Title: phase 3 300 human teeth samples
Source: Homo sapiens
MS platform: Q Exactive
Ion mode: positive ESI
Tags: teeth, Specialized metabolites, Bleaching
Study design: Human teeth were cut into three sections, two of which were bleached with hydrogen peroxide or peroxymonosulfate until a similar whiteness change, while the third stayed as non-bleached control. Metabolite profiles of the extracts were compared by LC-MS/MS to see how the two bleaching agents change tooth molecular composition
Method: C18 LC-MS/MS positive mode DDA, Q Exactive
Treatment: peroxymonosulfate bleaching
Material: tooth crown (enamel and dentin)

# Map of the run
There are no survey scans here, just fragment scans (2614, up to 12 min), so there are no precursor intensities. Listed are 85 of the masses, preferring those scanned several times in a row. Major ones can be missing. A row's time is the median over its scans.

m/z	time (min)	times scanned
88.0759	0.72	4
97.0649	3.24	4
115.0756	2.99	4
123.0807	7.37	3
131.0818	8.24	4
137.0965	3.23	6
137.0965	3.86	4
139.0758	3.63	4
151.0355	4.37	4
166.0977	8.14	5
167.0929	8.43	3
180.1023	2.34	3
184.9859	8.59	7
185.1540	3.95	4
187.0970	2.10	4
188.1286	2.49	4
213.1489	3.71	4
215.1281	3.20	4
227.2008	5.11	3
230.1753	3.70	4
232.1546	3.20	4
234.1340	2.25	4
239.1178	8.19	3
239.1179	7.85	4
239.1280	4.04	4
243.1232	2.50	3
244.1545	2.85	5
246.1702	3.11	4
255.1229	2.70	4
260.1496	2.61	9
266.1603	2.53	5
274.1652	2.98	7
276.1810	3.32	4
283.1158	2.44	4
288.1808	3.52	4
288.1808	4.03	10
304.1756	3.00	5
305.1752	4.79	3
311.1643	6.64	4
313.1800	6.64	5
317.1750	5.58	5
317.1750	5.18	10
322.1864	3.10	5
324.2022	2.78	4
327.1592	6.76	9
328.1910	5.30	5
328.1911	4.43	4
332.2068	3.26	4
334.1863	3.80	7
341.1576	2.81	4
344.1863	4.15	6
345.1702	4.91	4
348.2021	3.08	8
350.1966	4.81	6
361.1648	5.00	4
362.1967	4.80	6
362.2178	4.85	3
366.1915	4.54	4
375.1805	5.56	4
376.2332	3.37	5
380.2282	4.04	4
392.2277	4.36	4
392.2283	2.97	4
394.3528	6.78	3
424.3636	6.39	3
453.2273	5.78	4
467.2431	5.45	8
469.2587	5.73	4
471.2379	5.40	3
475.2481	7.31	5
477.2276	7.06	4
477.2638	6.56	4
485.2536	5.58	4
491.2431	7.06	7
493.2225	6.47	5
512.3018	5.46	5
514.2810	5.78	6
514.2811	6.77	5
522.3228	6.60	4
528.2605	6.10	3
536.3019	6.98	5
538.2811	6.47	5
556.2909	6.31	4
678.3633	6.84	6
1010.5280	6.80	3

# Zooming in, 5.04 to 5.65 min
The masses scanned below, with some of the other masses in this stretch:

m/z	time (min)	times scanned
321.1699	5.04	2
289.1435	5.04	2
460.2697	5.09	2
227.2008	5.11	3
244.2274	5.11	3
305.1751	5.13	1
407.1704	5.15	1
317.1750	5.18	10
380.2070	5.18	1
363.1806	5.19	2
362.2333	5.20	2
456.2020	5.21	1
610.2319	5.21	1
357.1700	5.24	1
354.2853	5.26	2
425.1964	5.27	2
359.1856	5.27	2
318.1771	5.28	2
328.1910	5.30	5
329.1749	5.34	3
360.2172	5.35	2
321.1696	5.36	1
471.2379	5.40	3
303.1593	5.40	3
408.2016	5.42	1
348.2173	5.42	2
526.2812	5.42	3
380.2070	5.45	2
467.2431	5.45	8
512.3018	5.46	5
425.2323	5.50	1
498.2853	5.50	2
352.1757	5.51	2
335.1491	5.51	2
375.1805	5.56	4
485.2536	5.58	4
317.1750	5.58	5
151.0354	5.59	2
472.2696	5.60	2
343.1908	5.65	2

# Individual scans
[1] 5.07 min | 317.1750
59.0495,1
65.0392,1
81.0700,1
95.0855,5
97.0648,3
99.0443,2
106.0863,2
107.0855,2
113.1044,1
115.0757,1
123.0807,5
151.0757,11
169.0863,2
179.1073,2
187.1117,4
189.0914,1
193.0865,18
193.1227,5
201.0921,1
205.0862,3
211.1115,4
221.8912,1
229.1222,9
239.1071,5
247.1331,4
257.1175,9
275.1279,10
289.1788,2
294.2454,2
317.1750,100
Composition C19H25O4+; not identified further.
Annotated peaks:
- 59.0495 = C3H7O+
- 65.0392 = C5H5+
- 81.0700 = C6H9+
- 95.0855 = C7H11+
- 97.0648 = C6H9O+
- 99.0443 = C5H7O2+
- 107.0855 = C8H11+
- 115.0757 = C6H11O2+
- 151.0757 = C9H11O2+ loss of C10H14O2
- 169.0863 = C9H13O3+ loss of C10H12O
- 179.1073 = C11H15O2+ loss of C8H10O2
- 187.1117 = C13H15O+ loss of C6H10O3
- 189.0914 = C12H13O2+ loss of C7H12O2
- 193.0865 = C11H13O3+ loss of C8H12O
- 193.1227 = C12H17O2+ loss of C7H8O2
- 201.0921 = C13H13O2+ loss of C6H12O2
- 205.0862 = C12H13O3+ loss of C7H12O
- 211.1115 = C15H15O+ loss of C4H10O3
- 229.1222 = C15H17O2+ loss of C4H8O2
- 239.1071 = C16H15O2+
- 247.1331 = C15H19O3+ loss of C4H6O
- 257.1175 = C16H17O3+ loss of C3H8O
- 275.1279 = C16H19O4+ loss of C3H6
- 317.1750 = C19H25O4+ (precursor)

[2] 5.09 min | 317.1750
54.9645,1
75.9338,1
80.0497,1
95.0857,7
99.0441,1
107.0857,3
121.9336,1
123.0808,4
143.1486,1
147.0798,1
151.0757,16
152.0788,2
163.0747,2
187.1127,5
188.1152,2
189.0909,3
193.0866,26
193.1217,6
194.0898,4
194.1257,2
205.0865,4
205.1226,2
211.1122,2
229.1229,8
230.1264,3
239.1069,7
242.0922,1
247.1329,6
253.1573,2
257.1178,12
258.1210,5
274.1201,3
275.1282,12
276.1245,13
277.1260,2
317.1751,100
C19H25O4+; most likely C19H24O4 as [M+H]+. No structure assigned.
Annotated peaks:
- 95.0857 = C7H11+
- 99.0441 = C5H7O2+
- 107.0857 = C8H11+
- 151.0757 = C9H11O2+ loss of C10H14O2
- 187.1127 = C13H15O+ loss of C6H10O3
- 189.0909 = C12H13O2+ loss of C7H12O2
- 193.0866 = C11H13O3+ loss of C8H12O
- 205.0865 = C12H13O3+ loss of C7H12O
- 205.1226 = C13H17O2+ loss of C6H8O2
- 211.1122 = C15H15O+ loss of C4H10O3
- 229.1229 = C15H17O2+ loss of C4H8O2
- 239.1069 = C16H15O2+
- 247.1329 = C15H19O3+ loss of C4H6O
- 257.1178 = C16H17O3+ loss of C3H8O
- 274.1201 = C16H18O4+•
- 275.1282 = C16H19O4+ loss of C3H6
- 317.1751 = C19H25O4+ (precursor)

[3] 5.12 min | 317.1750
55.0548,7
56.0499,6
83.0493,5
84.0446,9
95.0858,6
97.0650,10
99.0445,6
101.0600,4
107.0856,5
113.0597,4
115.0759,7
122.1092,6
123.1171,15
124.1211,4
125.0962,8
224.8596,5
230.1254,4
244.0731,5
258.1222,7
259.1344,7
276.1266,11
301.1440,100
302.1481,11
Composition C19H25O4+; not identified further.
Annotated peaks:
- 55.0548 = C4H7+
- 83.0493 = C5H7O+
- 95.0858 = C7H11+
- 97.0650 = C6H9O+
- 99.0445 = C5H7O2+
- 107.0856 = C8H11+
- 115.0759 = C6H11O2+
- 123.1171 = C9H15+ loss of C10H10O4
- 125.0962 = C8H13O+ loss of C11H12O3
- 259.1344 = C16H19O3+ loss of C3H6O
- 301.1440 = C18H21O4+ loss of CH4

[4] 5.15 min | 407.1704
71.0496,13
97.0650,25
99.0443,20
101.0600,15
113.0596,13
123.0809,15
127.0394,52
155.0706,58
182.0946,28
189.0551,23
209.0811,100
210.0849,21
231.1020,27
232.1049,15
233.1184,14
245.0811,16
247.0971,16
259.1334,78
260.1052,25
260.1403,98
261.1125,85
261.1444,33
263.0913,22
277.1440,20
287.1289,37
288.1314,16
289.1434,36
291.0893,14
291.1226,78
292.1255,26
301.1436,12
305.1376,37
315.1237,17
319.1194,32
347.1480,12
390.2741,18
Composition C21H27O8+; not identified further.
Annotated peaks:
- 71.0496 = C4H7O+
- 97.0650 = C6H9O+
- 99.0443 = C5H7O2+
- 101.0600 = C5H9O2+
- 113.0596 = C6H9O2+
- 127.0394 = C6H7O3+
- 155.0706 = C8H11O3+
- 182.0946 = C10H14O3+•
- 189.0551 = C11H9O3+
- 209.0811 = C11H13O4+ loss of C10H14O4
- 231.1020 = C14H15O3+ loss of C7H12O5
- 233.1184 = C14H17O3+ loss of C7H10O5
- 245.0811 = C14H13O4+ loss of C7H14O4
- 247.0971 = C14H15O4+ loss of C7H12O4
- 259.1334 = C16H19O3+ loss of C5H8O5
- 260.1052 = C15H16O4+•
- 261.1125 = C15H17O4+ loss of C6H10O4
- 263.0913 = C14H15O5+ loss of C7H12O3
- 277.1440 = C16H21O4+ loss of C5H6O4
- 287.1289 = C17H19O4+ loss of C4H8O4
- 289.1434 = C17H21O4+ loss of C4H6O4
- 291.1226 = C16H19O5+ loss of C5H8O3
- 301.1436 = C18H21O4+ loss of C3H6O4
- 315.1237 = C18H19O5+ loss of C3H8O3
- 319.1194 = C17H19O6+ loss of C4H8O2

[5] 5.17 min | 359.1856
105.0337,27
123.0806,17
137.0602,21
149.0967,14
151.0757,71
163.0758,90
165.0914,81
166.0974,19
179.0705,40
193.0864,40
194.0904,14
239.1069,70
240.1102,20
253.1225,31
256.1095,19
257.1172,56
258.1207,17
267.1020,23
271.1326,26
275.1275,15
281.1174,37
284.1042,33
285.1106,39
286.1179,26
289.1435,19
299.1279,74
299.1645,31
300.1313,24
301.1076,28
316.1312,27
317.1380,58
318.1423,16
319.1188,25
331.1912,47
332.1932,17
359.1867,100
Composition C21H27O5+; not identified further.
Annotated peaks:
- 105.0337 = C7H5O+
- 137.0602 = C8H9O2+
- 149.0967 = C10H13O+
- 151.0757 = C9H11O2+
- 163.0758 = C10H11O2+ loss of C11H16O3
- 165.0914 = C10H13O2+ loss of C11H14O3
- 179.0705 = C10H11O3+ loss of C11H16O2
- 193.0864 = C11H13O3+ loss of C10H14O2
- 239.1069 = C16H15O2+ loss of C5H12O3
- 253.1225 = C17H17O2+ loss of C4H10O3
- 256.1095 = C16H16O3+•
- 257.1172 = C16H17O3+ loss of C5H10O2
- 271.1326 = C17H19O3+ loss of C4H8O2
- 275.1275 = C16H19O4+ loss of C5H8O
- 281.1174 = C18H17O3+
- 284.1042 = C17H16O4+•
- 289.1435 = C17H21O4+ loss of C4H6O
- 299.1279 = C18H19O4+ loss of C3H8O
- 299.1645 = C19H23O3+ loss of C2H4O2
- 301.1076 = C17H17O5+ loss of C4H10
- 316.1312 = C18H20O5+•
- 331.1912 = C20H27O4+ loss of CO
- 359.1867 = C21H27O5+ (precursor)

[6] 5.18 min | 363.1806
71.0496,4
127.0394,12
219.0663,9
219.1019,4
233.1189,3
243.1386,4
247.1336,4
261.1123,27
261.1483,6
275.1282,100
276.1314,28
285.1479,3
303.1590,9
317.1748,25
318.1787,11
C20H27O6+; most likely C20H26O6 as [M+H]+. No structure assigned.
Annotated peaks:
- 127.0394 = C6H7O3+
- 219.0663 = C12H11O4+ loss of C8H16O2
- 261.1123 = C15H17O4+ loss of C5H10O2
- 261.1483 = C16H21O3+ loss of C4H6O3
- 275.1282 = C16H19O4+ loss of C4H8O2
- 303.1590 = C18H23O4+ loss of C2H4O2
- 317.1748 = C19H25O4+ loss of CH2O2

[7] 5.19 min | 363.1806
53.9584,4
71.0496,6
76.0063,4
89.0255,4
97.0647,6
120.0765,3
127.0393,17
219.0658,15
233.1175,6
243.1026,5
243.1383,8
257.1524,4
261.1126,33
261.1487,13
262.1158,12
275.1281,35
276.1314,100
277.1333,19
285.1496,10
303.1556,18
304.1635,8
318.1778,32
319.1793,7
C20H27O6+; most likely C20H26O6 as [M+H]+. No structure assigned. Some main peaks are unassigned, so the spectrum may be mixed.

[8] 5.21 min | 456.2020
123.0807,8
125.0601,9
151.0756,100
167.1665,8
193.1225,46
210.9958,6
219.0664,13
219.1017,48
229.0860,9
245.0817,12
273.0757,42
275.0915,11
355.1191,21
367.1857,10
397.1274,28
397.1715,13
By mass alone: 125.0601 C7H9O2+.

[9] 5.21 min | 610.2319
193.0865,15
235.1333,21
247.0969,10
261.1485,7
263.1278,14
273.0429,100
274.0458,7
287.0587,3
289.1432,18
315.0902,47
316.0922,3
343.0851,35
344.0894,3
Ranked ion formulas (unconfirmed): C29H40NO11S+, score 0.54; C23H41NNaO16+, score 0.44. Under C29H40NO11S+: assigned product ions: 343.0851 C15H19O7S+, 315.0902 C14H19O6S+, 289.1432 C17H21O4+, 273.0429 C11H13O6S+, 263.1278 C15H19O4+, 261.1485 C16H21O3+, 247.0969 C14H15O4+, 235.1333 C14H19O3+, 193.0865 C11H13O3+.

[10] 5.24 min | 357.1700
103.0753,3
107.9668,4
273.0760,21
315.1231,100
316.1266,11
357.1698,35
Tentative composition C21H25O5+.
Annotated peaks:
- 273.0760 = C15H13O5+ loss of C6H12
- 315.1231 = C18H19O5+ loss of C3H6
- 357.1698 = C21H25O5+ (precursor)

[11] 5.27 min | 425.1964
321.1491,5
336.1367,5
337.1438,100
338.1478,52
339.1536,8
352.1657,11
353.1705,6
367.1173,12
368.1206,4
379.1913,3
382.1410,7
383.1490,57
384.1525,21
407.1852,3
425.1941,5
Tentative composition C25H29O6+.
Annotated peaks:
- 321.1491 = C21H21O3+ loss of C4H8O3
- 337.1438 = C21H21O4+ loss of C4H8O2
- 367.1173 = C21H19O6+ loss of C4H10
- 383.1490 = C22H23O6+ loss of C3H6
- 425.1941 = C25H29O6+ (precursor)

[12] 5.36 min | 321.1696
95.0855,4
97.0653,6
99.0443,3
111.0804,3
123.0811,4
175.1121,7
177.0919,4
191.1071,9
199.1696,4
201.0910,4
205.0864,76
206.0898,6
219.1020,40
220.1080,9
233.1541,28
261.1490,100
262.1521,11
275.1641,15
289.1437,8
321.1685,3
C18H25O5+; most likely C18H24O5 as [M+H]+. No structure assigned.
Annotated peaks:
- 97.0653 = C6H9O+
- 175.1121 = C12H15O+ loss of C6H10O4
- 191.1071 = C12H15O2+ loss of C6H10O3
- 205.0864 = C12H13O3+ loss of C6H12O2
- 219.1020 = C13H15O3+ loss of C5H10O2
- 233.1541 = C15H21O2+ loss of C3H4O3
- 261.1490 = C16H21O3+ loss of C2H4O2
- 275.1641 = C17H23O3+ loss of CH2O2
- 289.1437 = C17H21O4+ loss of CH4O
- 321.1685 = C18H25O5+ (precursor)

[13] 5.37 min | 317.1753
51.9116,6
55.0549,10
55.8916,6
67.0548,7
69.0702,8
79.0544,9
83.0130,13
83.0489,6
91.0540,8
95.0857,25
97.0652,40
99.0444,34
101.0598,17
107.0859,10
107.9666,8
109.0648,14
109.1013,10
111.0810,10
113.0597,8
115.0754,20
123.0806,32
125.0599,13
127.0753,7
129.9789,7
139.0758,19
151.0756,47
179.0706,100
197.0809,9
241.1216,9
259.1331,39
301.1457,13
Composition C19H25O4+; not identified further.
Annotated peaks:
- 55.0549 = C4H7+
- 67.0548 = C5H7+
- 69.0702 = C5H9+
- 79.0544 = C6H7+
- 83.0130 = C4H3O2+
- 83.0489 = C5H7O+
- 91.0540 = C7H7+
- 95.0857 = C7H11+
- 97.0652 = C6H9O+
- 99.0444 = C5H7O2+
- 101.0598 = C5H9O2+
- 107.0859 = C8H11+
- 109.0648 = C7H9O+
- 109.1013 = C8H13+
- 111.0810 = C7H11O+
- 113.0597 = C6H9O2+
- 115.0754 = C6H11O2+
- 125.0599 = C7H9O2+ loss of C12H16O2
- 127.0753 = C7H11O2+ loss of C12H14O2
- 139.0758 = C8H11O2+ loss of C11H14O2
- 151.0756 = C9H11O2+ loss of C10H14O2
- 179.0706 = C10H11O3+ loss of C9H14O
- 197.0809 = C10H13O4+ loss of C9H12
- 259.1331 = C16H19O3+ loss of C3H6O

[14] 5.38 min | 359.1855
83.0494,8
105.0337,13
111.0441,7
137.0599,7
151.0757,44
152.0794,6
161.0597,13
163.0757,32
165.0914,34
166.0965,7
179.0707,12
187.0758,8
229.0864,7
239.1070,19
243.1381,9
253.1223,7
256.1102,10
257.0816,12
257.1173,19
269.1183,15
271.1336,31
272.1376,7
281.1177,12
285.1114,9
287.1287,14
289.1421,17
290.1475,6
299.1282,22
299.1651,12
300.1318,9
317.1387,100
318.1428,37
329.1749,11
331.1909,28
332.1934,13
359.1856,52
C21H27O5+; most likely C21H26O5 as [M+H]+. No structure assigned.
Annotated peaks:
- 83.0494 = C5H7O+
- 105.0337 = C7H5O+
- 111.0441 = C6H7O2+
- 137.0599 = C8H9O2+
- 151.0757 = C9H11O2+
- 161.0597 = C10H9O2+ loss of C11H18O3
- 163.0757 = C10H11O2+ loss of C11H16O3
- 165.0914 = C10H13O2+ loss of C11H14O3
- 179.0707 = C10H11O3+ loss of C11H16O2
- 187.0758 = C12H11O2+ loss of C9H16O3
- 229.0864 = C14H13O3+ loss of C7H14O2
- 239.1070 = C16H15O2+ loss of C5H12O3
- 243.1381 = C16H19O2+ loss of C5H8O3
- 253.1223 = C17H17O2+ loss of C4H10O3
- 257.0816 = C15H13O4+ loss of C6H14O
- 257.1173 = C16H17O3+ loss of C5H10O2
- 269.1183 = C17H17O3+ loss of C4H10O2
- 271.1336 = C17H19O3+ loss of C4H8O2
- 281.1177 = C18H17O3+
- 287.1287 = C17H19O4+ loss of C4H8O
- 299.1282 = C18H19O4+ loss of C3H8O
- 299.1651 = C19H23O3+ loss of C2H4O2
- 317.1387 = C18H21O5+ loss of C3H6
- 329.1749 = C20H25O4+ loss of CH2O
- 331.1909 = C20H27O4+ loss of CO
- 359.1856 = C21H27O5+ (precursor)

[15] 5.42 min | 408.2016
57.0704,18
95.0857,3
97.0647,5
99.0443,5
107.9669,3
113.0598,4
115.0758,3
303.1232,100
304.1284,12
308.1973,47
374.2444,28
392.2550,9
C21H30NO7+; most likely C21H26O7 as [M+NH4]+. No structure assigned.
Annotated peaks:
- 57.0704 = C4H9+
- 97.0647 = C6H9O+
- 99.0443 = C5H7O2+
- 113.0598 = C6H9O2+
- 303.1232 = C17H19O5+ loss of C4H11NO2

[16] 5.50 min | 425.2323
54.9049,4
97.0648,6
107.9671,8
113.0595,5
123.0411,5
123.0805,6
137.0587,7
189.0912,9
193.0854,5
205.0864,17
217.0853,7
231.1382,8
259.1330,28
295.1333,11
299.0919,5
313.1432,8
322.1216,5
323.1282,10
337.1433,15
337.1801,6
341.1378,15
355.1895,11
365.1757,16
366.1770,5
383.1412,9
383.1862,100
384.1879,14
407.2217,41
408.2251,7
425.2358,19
Tentative composition C26H33O5+.
Annotated peaks:
- 97.0648 = C6H9O+
- 113.0595 = C6H9O2+
- 189.0912 = C12H13O2+
- 193.0854 = C11H13O3+
- 205.0864 = C12H13O3+
- 231.1382 = C15H19O2+ loss of C11H14O3
- 259.1330 = C16H19O3+ loss of C10H14O2
- 295.1333 = C19H19O3+ loss of C7H14O2
- 299.0919 = C17H15O5+ loss of C9H18
- 313.1432 = C19H21O4+ loss of C7H12O
- 323.1282 = C20H19O4+ loss of C6H14O
- 337.1433 = C21H21O4+ loss of C5H12O
- 337.1801 = C22H25O3+ loss of C4H8O2
- 365.1757 = C23H25O4+ loss of C3H8O
- 383.1862 = C23H27O5+ loss of C3H6
- 407.2217 = C26H31O4+ loss of H2O
- 425.2358 = C26H33O5+ (precursor)

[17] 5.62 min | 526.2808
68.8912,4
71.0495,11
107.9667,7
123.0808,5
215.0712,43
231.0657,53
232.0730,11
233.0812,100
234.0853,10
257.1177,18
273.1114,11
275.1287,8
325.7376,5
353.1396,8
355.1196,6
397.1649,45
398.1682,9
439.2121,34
Composition C30H40NO7+; not identified further. Another ion of the same compound would help confirm this.
Annotated peaks:
- 71.0495 = C4H7O+
- 215.0712 = C13H11O3+
- 231.0657 = C13H11O4+
- 232.0730 = C13H12O4+•
- 233.0812 = C13H13O4+
- 257.1177 = C16H17O3+
- 275.1287 = C16H19O4+
- 353.1396 = C21H21O5+ loss of C9H19NO2
- 355.1196 = C20H19O6+ loss of C10H21NO
- 397.1649 = C23H25O6+ loss of C7H15NO
- 439.2121 = C26H31O6+ loss of C4H9NO

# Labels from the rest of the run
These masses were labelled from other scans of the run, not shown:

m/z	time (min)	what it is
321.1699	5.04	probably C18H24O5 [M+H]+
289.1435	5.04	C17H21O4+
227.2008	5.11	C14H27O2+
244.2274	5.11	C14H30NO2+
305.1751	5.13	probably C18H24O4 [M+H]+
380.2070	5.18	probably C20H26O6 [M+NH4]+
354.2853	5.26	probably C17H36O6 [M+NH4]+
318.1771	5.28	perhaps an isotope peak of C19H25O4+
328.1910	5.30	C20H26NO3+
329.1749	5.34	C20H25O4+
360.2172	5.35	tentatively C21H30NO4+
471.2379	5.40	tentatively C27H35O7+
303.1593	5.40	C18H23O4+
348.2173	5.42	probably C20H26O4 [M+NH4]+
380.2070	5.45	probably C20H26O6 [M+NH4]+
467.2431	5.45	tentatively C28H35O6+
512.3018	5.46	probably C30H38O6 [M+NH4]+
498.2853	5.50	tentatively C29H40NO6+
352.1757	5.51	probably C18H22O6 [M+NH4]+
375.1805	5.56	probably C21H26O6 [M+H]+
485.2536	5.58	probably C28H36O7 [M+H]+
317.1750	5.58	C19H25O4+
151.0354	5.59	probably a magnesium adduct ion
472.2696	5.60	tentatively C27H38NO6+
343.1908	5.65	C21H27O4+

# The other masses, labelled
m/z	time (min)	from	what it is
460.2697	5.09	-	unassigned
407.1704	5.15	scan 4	C21H27O8+
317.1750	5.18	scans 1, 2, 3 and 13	probably C19H24O4 [M+H]+
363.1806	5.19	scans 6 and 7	probably C20H26O6 [M+H]+
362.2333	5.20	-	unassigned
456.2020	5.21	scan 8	unassigned
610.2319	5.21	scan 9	unassigned
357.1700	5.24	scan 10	tentatively C21H25O5+
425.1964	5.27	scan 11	tentatively C25H29O6+
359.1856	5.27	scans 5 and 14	probably C21H26O5 [M+H]+
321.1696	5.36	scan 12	probably C18H24O5 [M+H]+
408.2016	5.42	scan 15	probably C21H26O7 [M+NH4]+
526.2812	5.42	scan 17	probably C30H40NO7+
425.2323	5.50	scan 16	tentatively C26H33O5+
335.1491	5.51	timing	probably [M+H]+ of the molecule that gives 352.1757 (C18H22O6)

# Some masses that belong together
- At 5.51 min, 2 masses probably come from one molecule, C18H22O6: 352.1757 [M+NH4]+ and 335.1491 [M+H]+.